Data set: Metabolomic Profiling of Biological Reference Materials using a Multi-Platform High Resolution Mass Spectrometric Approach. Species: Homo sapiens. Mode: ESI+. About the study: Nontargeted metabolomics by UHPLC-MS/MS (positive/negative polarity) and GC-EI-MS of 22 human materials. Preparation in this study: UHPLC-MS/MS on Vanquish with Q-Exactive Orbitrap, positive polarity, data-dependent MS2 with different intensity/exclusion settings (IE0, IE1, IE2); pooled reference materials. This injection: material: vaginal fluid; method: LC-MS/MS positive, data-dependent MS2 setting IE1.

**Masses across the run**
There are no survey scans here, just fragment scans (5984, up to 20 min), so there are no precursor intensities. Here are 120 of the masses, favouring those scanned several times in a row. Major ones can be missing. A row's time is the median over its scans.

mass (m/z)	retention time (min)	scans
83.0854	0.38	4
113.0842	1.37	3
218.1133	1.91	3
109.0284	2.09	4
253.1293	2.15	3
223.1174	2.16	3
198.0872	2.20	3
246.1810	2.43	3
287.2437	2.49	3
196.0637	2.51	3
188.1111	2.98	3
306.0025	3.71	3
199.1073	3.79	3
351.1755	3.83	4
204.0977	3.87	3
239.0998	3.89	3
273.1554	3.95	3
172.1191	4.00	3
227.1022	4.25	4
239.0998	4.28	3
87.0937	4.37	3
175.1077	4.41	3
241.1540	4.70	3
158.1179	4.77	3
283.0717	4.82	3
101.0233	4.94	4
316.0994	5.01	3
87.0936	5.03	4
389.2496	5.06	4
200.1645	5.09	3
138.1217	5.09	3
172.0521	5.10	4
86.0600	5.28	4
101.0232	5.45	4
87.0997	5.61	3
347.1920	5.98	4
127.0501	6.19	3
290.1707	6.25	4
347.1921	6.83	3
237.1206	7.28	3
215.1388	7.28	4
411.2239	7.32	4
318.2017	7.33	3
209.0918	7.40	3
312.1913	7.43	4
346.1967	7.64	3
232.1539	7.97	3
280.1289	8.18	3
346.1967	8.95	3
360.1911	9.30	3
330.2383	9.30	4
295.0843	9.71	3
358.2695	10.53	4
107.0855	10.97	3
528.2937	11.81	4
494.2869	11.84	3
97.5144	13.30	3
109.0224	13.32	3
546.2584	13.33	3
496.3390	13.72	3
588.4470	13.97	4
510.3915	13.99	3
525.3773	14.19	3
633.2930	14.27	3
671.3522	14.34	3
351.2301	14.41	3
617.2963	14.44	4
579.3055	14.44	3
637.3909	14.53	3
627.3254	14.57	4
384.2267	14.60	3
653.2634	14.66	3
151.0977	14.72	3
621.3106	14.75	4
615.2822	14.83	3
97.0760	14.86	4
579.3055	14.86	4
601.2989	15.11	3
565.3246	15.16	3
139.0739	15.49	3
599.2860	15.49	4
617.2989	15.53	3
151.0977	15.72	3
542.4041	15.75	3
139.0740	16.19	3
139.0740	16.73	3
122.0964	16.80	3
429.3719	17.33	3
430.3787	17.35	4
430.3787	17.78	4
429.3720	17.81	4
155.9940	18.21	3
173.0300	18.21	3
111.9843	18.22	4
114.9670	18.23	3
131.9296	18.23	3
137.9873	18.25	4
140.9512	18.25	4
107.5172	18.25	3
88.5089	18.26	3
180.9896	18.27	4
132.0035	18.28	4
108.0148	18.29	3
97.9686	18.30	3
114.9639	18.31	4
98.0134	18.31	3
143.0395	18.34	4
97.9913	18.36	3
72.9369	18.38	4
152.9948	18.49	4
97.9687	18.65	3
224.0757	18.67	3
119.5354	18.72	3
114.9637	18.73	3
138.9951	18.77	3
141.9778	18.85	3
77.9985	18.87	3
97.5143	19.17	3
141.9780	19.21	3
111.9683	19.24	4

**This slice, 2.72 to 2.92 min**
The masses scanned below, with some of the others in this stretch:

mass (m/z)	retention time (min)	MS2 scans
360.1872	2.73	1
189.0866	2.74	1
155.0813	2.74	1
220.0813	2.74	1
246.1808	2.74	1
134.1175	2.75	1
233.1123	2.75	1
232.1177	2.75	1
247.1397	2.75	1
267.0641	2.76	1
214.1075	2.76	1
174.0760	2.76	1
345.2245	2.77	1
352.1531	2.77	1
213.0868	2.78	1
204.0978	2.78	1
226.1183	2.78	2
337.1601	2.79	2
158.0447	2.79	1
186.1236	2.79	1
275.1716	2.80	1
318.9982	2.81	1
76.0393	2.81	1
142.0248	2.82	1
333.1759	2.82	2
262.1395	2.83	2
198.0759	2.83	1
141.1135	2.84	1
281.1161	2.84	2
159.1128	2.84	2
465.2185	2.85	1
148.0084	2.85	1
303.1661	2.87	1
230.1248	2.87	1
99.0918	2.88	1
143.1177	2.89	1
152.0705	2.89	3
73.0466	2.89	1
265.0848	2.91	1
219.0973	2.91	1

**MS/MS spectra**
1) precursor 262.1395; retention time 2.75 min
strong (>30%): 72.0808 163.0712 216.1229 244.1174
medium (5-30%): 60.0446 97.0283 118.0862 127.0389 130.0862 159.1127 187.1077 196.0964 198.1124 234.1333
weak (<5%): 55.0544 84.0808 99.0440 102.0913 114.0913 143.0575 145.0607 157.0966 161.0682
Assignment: Ion C10H20N3O5+, likely [M+H]+ of C10H19N3O5; structure open. Estimated probability 0.90.
Chance of each structure for C10H19N3O5 [M+H]+:
- Val-Ser-Gly, CC(C)C(N)C(=O)NC(CO)C(=O)NCC(=O)O: 16%
- not listed: 84%
Peak assignments:
- 60.0446: C2H6NO+
- 72.0808: C4H10N+ (loss of C6H10N2O5)
- 84.0808: C5H10N+ (loss of C5H10N2O5)
- 97.0283: C5H5O2+ (loss of C5H15N3O3)
- 118.0862: C5H12NO2+ (loss of C5H8N2O3)
- 127.0389: C6H7O3+ (loss of C4H13N3O2)
- 130.0862: C6H12NO2+ (loss of C4H8N2O3)
- 159.1127: C7H15N2O2+ (loss of C3H5NO3)
- 163.0712: C5H11N2O4+ (loss of C5H9NO)
- 187.1077: C8H15N2O3+ (loss of C2H5NO2)

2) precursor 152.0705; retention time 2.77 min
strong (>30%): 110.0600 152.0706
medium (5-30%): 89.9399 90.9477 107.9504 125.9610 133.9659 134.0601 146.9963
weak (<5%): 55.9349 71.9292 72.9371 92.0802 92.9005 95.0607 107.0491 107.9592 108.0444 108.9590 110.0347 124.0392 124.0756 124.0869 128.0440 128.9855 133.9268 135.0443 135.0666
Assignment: Ion formula C8H10NO2+; adduct and structure open. Possibly formed in the source.

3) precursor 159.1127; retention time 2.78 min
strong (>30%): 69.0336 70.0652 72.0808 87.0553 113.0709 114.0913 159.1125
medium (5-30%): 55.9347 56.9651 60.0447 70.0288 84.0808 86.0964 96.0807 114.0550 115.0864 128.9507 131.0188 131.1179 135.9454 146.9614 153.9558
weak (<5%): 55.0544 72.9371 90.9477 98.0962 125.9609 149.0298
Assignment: Ion formula C7H15N2O2+; adduct and structure open. Estimated probability 0.99.
Peak assignments:
- 60.0447: C2H6NO+ (loss of C5H9NO)
- 69.0336: C4H5O+ (loss of C3H10N2O)
- 70.0288: C3H4NO+ (loss of C4H11NO)
- 70.0652: C4H8N+ (loss of C3H7NO2)
- 72.0808: C4H10N+ (loss of C3H5NO2)
- 84.0808: C5H10N+ (loss of C2H5NO2)
- 86.0964: C5H12N+ (loss of C2H3NO2)
- 87.0553: C3H7N2O+ (loss of C4H8O)
- 96.0807: C6H10N+ (loss of CH5NO2)
- 113.0709: C5H9N2O+ (loss of C2H6O)
- 114.0550: C5H8NO2+ (loss of C2H7N)
- 114.0913: C6H12NO+ (loss of CH3NO)
- 115.0864: C5H11N2O+ (loss of C2H4O)
- 131.1179: C6H15N2O+ (loss of CO)
- 159.1125: precursor

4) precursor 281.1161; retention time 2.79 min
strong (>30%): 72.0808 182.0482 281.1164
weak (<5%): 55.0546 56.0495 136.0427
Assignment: Ion C10H21N2O5S+, likely [M+H]+ of C10H20N2O5S; structure open. Estimated probability 1.00.
Chance of each structure for C10H20N2O5S [M+H]+:
- CC(C)C(N)C(=O)NC(CCS(C)(=O)=O)C(=O)O (in silico): 9%
- 2-(2-aminopentanoylamino)-4-methylsulfonylbutanoic acid, CCCC(N)C(=O)NC(CCS(C)(=O)=O)C(=O)O: 6%
- not listed: 85%
Peak assignments:
- 55.0546: C4H7+
- 72.0808: C4H10N+
- 182.0482: C5H12NO4S+ (loss of C5H9NO)
- 281.1164: precursor

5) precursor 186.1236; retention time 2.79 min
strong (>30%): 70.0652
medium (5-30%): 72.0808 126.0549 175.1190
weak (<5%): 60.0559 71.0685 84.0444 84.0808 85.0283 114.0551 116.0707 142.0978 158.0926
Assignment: Ion C8H16N3O2+, likely [M+H]+ of C8H15N3O2; structure open. Estimated probability 0.93.
Peak assignments:
- 70.0652: C4H8N+ (loss of C4H8N2O2)
- 72.0808: C4H10N+ (loss of C4H6N2O2)
- 126.0549: C6H8NO2+ (loss of C2H8N2)
- 142.0978: C6H12N3O+ (loss of C2H4O)
- 158.0926: C6H12N3O2+ (loss of C2H4)

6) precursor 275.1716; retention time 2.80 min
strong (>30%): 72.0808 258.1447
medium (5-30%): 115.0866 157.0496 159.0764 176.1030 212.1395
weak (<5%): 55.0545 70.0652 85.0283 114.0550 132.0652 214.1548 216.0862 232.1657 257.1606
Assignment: [M+H]+ of C11H22N4O4; probably CC(C)C(NC(=O)C(N)CCCNC(N)=O)C(=O)O or a near isomer. Estimated probability 0.71.
Peak assignments:
- 72.0808: C4H10N+
- 85.0283: C4H5O2+ (loss of C7H18N4O2)
- 115.0866: C5H11N2O+ (loss of C6H12N2O3)
- 157.0496: C7H9O4+ (loss of C4H14N4)
- 159.0764: C6H11N2O3+ (loss of C5H12N2O)
- 176.1030: C6H14N3O3+ (loss of C5H9NO)
- 212.1395: C10H18N3O2+ (loss of CH5NO2)
- 214.1548: C10H20N3O2+ (loss of CH3NO2)
- 232.1657: C10H22N3O3+ (loss of HNCO)
- 258.1447: C11H20N3O4+ (loss of NH3)

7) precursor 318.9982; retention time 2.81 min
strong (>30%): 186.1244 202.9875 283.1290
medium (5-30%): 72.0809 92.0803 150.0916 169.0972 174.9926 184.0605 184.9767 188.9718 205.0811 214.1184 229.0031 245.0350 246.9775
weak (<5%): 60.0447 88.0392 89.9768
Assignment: By mass alone: 72.0809 C4H10N+. No confident formula. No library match.

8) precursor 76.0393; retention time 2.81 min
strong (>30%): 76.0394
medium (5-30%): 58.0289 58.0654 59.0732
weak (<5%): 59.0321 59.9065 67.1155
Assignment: Ion C2H6NO2+, likely [M+H]+ of C2H5NO2; structure open.

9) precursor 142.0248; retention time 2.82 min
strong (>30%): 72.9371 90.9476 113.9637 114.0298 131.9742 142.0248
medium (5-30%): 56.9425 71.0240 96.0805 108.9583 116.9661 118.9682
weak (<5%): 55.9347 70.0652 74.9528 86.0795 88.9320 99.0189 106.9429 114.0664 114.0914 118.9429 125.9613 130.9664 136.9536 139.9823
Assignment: Reads as inorganic or metal-containing ion. Estimated probability 0.80.

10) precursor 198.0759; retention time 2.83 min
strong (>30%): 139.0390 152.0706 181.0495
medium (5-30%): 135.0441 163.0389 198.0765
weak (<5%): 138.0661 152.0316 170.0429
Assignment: dopa, C9H11NO4, [M+H]+, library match (level 2). SMILES NC(Cc1ccc(O)c(O)c1)C(=O)O.
Peak assignments:
- 135.0441: C8H7O2+ (loss of CH5NO2)
- 139.0390: C7H7O3+ (loss of C2H5NO)
- 152.0706: C8H10NO2+ (loss of CH2O2)
- 163.0389: C9H7O3+ (loss of H2O + NH3)
- 181.0495: C9H9O4+ (loss of NH3)
- 198.0765: precursor

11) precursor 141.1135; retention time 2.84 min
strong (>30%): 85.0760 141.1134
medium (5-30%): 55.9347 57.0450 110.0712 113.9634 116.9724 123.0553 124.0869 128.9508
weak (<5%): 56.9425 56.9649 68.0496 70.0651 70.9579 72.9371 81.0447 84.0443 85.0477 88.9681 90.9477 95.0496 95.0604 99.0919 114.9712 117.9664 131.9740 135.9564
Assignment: Ion C6H13N4+, likely [M+H]+ of C6H12N4; structure open. Estimated probability 0.88.
Peak assignments:
- 57.0450: C2H5N2+ (loss of C4H8N2)
- 68.0496: C4H6N+ (loss of C2H7N3)
- 85.0760: C4H9N2+ (loss of C2H4N2)
- 95.0604: C5H7N2+ (loss of CH6N2)
- 99.0919: C5H11N2+ (loss of CH2N2)
- 110.0712: C5H8N3+ (loss of CH5N)
- 124.0869: C6H10N3+ (loss of NH3)
- 141.1134: precursor

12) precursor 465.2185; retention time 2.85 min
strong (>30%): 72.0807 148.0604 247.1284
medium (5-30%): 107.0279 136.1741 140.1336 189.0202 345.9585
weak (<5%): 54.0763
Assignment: Ion formula probably C18H33N4O10+. Estimated probability 0.81.
Peak assignments:
- 72.0807: C4H10N+
- 148.0604: C5H10NO4+
- 247.1284: C10H19N2O5+

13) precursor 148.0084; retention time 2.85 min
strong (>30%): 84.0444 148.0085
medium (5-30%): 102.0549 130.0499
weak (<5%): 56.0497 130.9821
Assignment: No confident formula. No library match.

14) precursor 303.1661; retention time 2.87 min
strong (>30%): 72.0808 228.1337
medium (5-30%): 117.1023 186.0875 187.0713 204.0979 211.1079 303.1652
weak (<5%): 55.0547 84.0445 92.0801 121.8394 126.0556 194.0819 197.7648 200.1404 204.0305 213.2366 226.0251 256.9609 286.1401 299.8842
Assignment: [M+H]+ of C12H22N4O5; probably Val-Gln-Gly, CC(C)C(N)C(=O)NC(CCC(N)=O)C(=O)NCC(=O)O or a near isomer. Estimated probability 0.75.
Peak assignments:
- 72.0808: C4H10N+
- 117.1023: C5H13N2O+ (loss of C7H10N2O4)
- 186.0875: C7H12N3O3+ (loss of C5H11NO2)
- 187.0713: C7H11N2O4+ (loss of C5H12N2O)
- 194.0819: C10H12NO3+
- 204.0979: C7H14N3O4+ (loss of C5H9NO)
- 211.1079: C10H15N2O3+ (loss of C2H8N2O2)
- 228.1337: C10H18N3O3+ (loss of C2H5NO2)
- 303.1652: precursor

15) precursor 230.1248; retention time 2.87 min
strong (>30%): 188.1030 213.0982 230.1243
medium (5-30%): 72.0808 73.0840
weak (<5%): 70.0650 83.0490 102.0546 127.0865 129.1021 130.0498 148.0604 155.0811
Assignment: Ion formula C8H16N5O3+; adduct and structure open. Estimated probability 0.95.
Peak assignments:
- 72.0808: C4H10N+ (loss of C4H6N4O3)
- 127.0865: C6H11N2O+ (loss of C2H5N3O2)
- 129.1021: C6H13N2O+ (loss of C2H3N3O2)
- 188.1030: C7H14N3O3+ (loss of CH2N2)
- 213.0982: C8H13N4O3+ (loss of NH3)
- 230.1243: precursor

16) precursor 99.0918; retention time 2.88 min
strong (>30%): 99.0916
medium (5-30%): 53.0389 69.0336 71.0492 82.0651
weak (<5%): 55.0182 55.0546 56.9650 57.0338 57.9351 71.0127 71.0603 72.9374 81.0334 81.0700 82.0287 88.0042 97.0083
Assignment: Ion C5H11N2+, likely [M+H]+ of C5H10N2; structure open.

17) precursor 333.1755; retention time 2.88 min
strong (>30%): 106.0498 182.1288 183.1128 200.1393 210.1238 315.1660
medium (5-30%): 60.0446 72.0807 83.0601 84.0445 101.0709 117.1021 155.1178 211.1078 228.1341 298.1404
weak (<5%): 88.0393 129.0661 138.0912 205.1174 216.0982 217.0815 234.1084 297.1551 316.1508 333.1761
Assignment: [M+H]+ of C13H24N4O6; a weak lead is Gln-Val-Ser, CC(C)C(NC(=O)C(N)CCC(N)=O)C(=O)NC(CO)C(=O)O or something close to it. Estimated probability 0.54.
Peak assignments:
- 60.0446: C2H6NO+
- 72.0807: C4H10N+
- 83.0601: C4H7N2+
- 84.0445: C4H6NO+
- 101.0709: C4H9N2O+
- 106.0498: C3H8NO3+
- 117.1021: C5H13N2O+
- 155.1178: C8H15N2O+ (loss of C5H10N2O5)
- 182.1288: C9H16N3O+ (loss of C4H9NO5)
- 183.1128: C9H15N2O2+ (loss of C4H10N2O4)
- 200.1393: C9H18N3O2+ (loss of C4H7NO4)
- 210.1238: C10H16N3O2+ (loss of C3H9NO4)
- 211.1078: C10H15N2O3+ (loss of C3H10N2O3)
- 228.1341: C10H18N3O3+ (loss of C3H7NO3)
- 297.1551: C13H21N4O4+ (loss of 2 H2O)
- 298.1404: C13H20N3O5+ (loss of H2O + NH3)
- 315.1660: C13H23N4O5+ (loss of H2O)
- 316.1508: C13H22N3O6+ (loss of NH3)
- 333.1761: precursor

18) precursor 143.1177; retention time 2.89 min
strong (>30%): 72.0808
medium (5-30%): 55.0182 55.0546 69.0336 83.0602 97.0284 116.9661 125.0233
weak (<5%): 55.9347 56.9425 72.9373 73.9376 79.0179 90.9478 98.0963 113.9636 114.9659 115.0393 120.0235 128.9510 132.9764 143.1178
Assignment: Ion formula C7H15N2O+; adduct and structure open. Estimated probability 0.98.
Peak assignments:
- 55.0182: C3H3O+ (loss of C4H12N2)
- 55.0546: C4H7+ (loss of C3H8N2O)
- 69.0336: C4H5O+ (loss of C3H10N2)
- 72.0808: C4H10N+ (loss of C3H5NO)
- 83.0602: C4H7N2+ (loss of C3H8O)
- 143.1178: precursor

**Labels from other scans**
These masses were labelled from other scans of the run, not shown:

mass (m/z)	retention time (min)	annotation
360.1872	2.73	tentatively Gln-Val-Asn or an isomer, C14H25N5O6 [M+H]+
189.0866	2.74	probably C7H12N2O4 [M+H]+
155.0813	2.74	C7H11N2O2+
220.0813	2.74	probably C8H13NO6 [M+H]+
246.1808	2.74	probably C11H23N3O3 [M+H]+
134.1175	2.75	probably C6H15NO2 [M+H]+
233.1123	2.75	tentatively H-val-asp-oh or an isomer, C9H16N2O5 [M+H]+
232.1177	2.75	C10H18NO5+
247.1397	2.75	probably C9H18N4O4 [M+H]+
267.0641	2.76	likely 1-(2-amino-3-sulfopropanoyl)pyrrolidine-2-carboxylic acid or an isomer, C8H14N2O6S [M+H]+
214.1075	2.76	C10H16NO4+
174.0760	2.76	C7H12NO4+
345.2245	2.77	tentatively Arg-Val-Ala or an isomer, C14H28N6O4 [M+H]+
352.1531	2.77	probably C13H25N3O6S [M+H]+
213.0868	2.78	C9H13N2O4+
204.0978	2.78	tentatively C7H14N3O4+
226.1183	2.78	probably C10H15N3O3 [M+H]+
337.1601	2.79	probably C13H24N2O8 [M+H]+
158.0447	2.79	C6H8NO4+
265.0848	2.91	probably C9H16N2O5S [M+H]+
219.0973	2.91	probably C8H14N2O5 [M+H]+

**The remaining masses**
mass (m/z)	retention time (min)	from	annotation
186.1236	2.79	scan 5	probably C8H15N3O2 [M+H]+
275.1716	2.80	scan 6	likely CC(C)C(NC(=O)C(N)CCCNC(N)=O)C(=O)O or an isomer, C11H22N4O4 [M+H]+
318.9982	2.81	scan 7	unassigned
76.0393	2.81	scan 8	probably C2H5NO2 [M+H]+
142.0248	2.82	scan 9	probably an inorganic or metal-containing ion
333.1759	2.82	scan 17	tentatively Gln-Val-Ser or an isomer, C13H24N4O6 [M+H]+
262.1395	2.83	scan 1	probably C10H19N3O5 [M+H]+
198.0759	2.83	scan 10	putatively dopa, C9H11NO4 [M+H]+
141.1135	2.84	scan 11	probably C6H12N4 [M+H]+
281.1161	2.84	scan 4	probably C10H20N2O5S [M+H]+
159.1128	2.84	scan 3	C7H15N2O2+
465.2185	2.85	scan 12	tentatively C18H33N4O10+
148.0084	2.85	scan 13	unassigned
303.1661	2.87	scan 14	likely Val-Gln-Gly or an isomer, C12H22N4O5 [M+H]+
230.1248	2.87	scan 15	C8H16N5O3+
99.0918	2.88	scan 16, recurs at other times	probably C5H10N2 [M+H]+ (perhaps background, or a peak's tail)
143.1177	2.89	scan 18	C7H15N2O+
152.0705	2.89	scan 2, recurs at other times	probably C8H10NO2+ (perhaps background, or a peak's tail)
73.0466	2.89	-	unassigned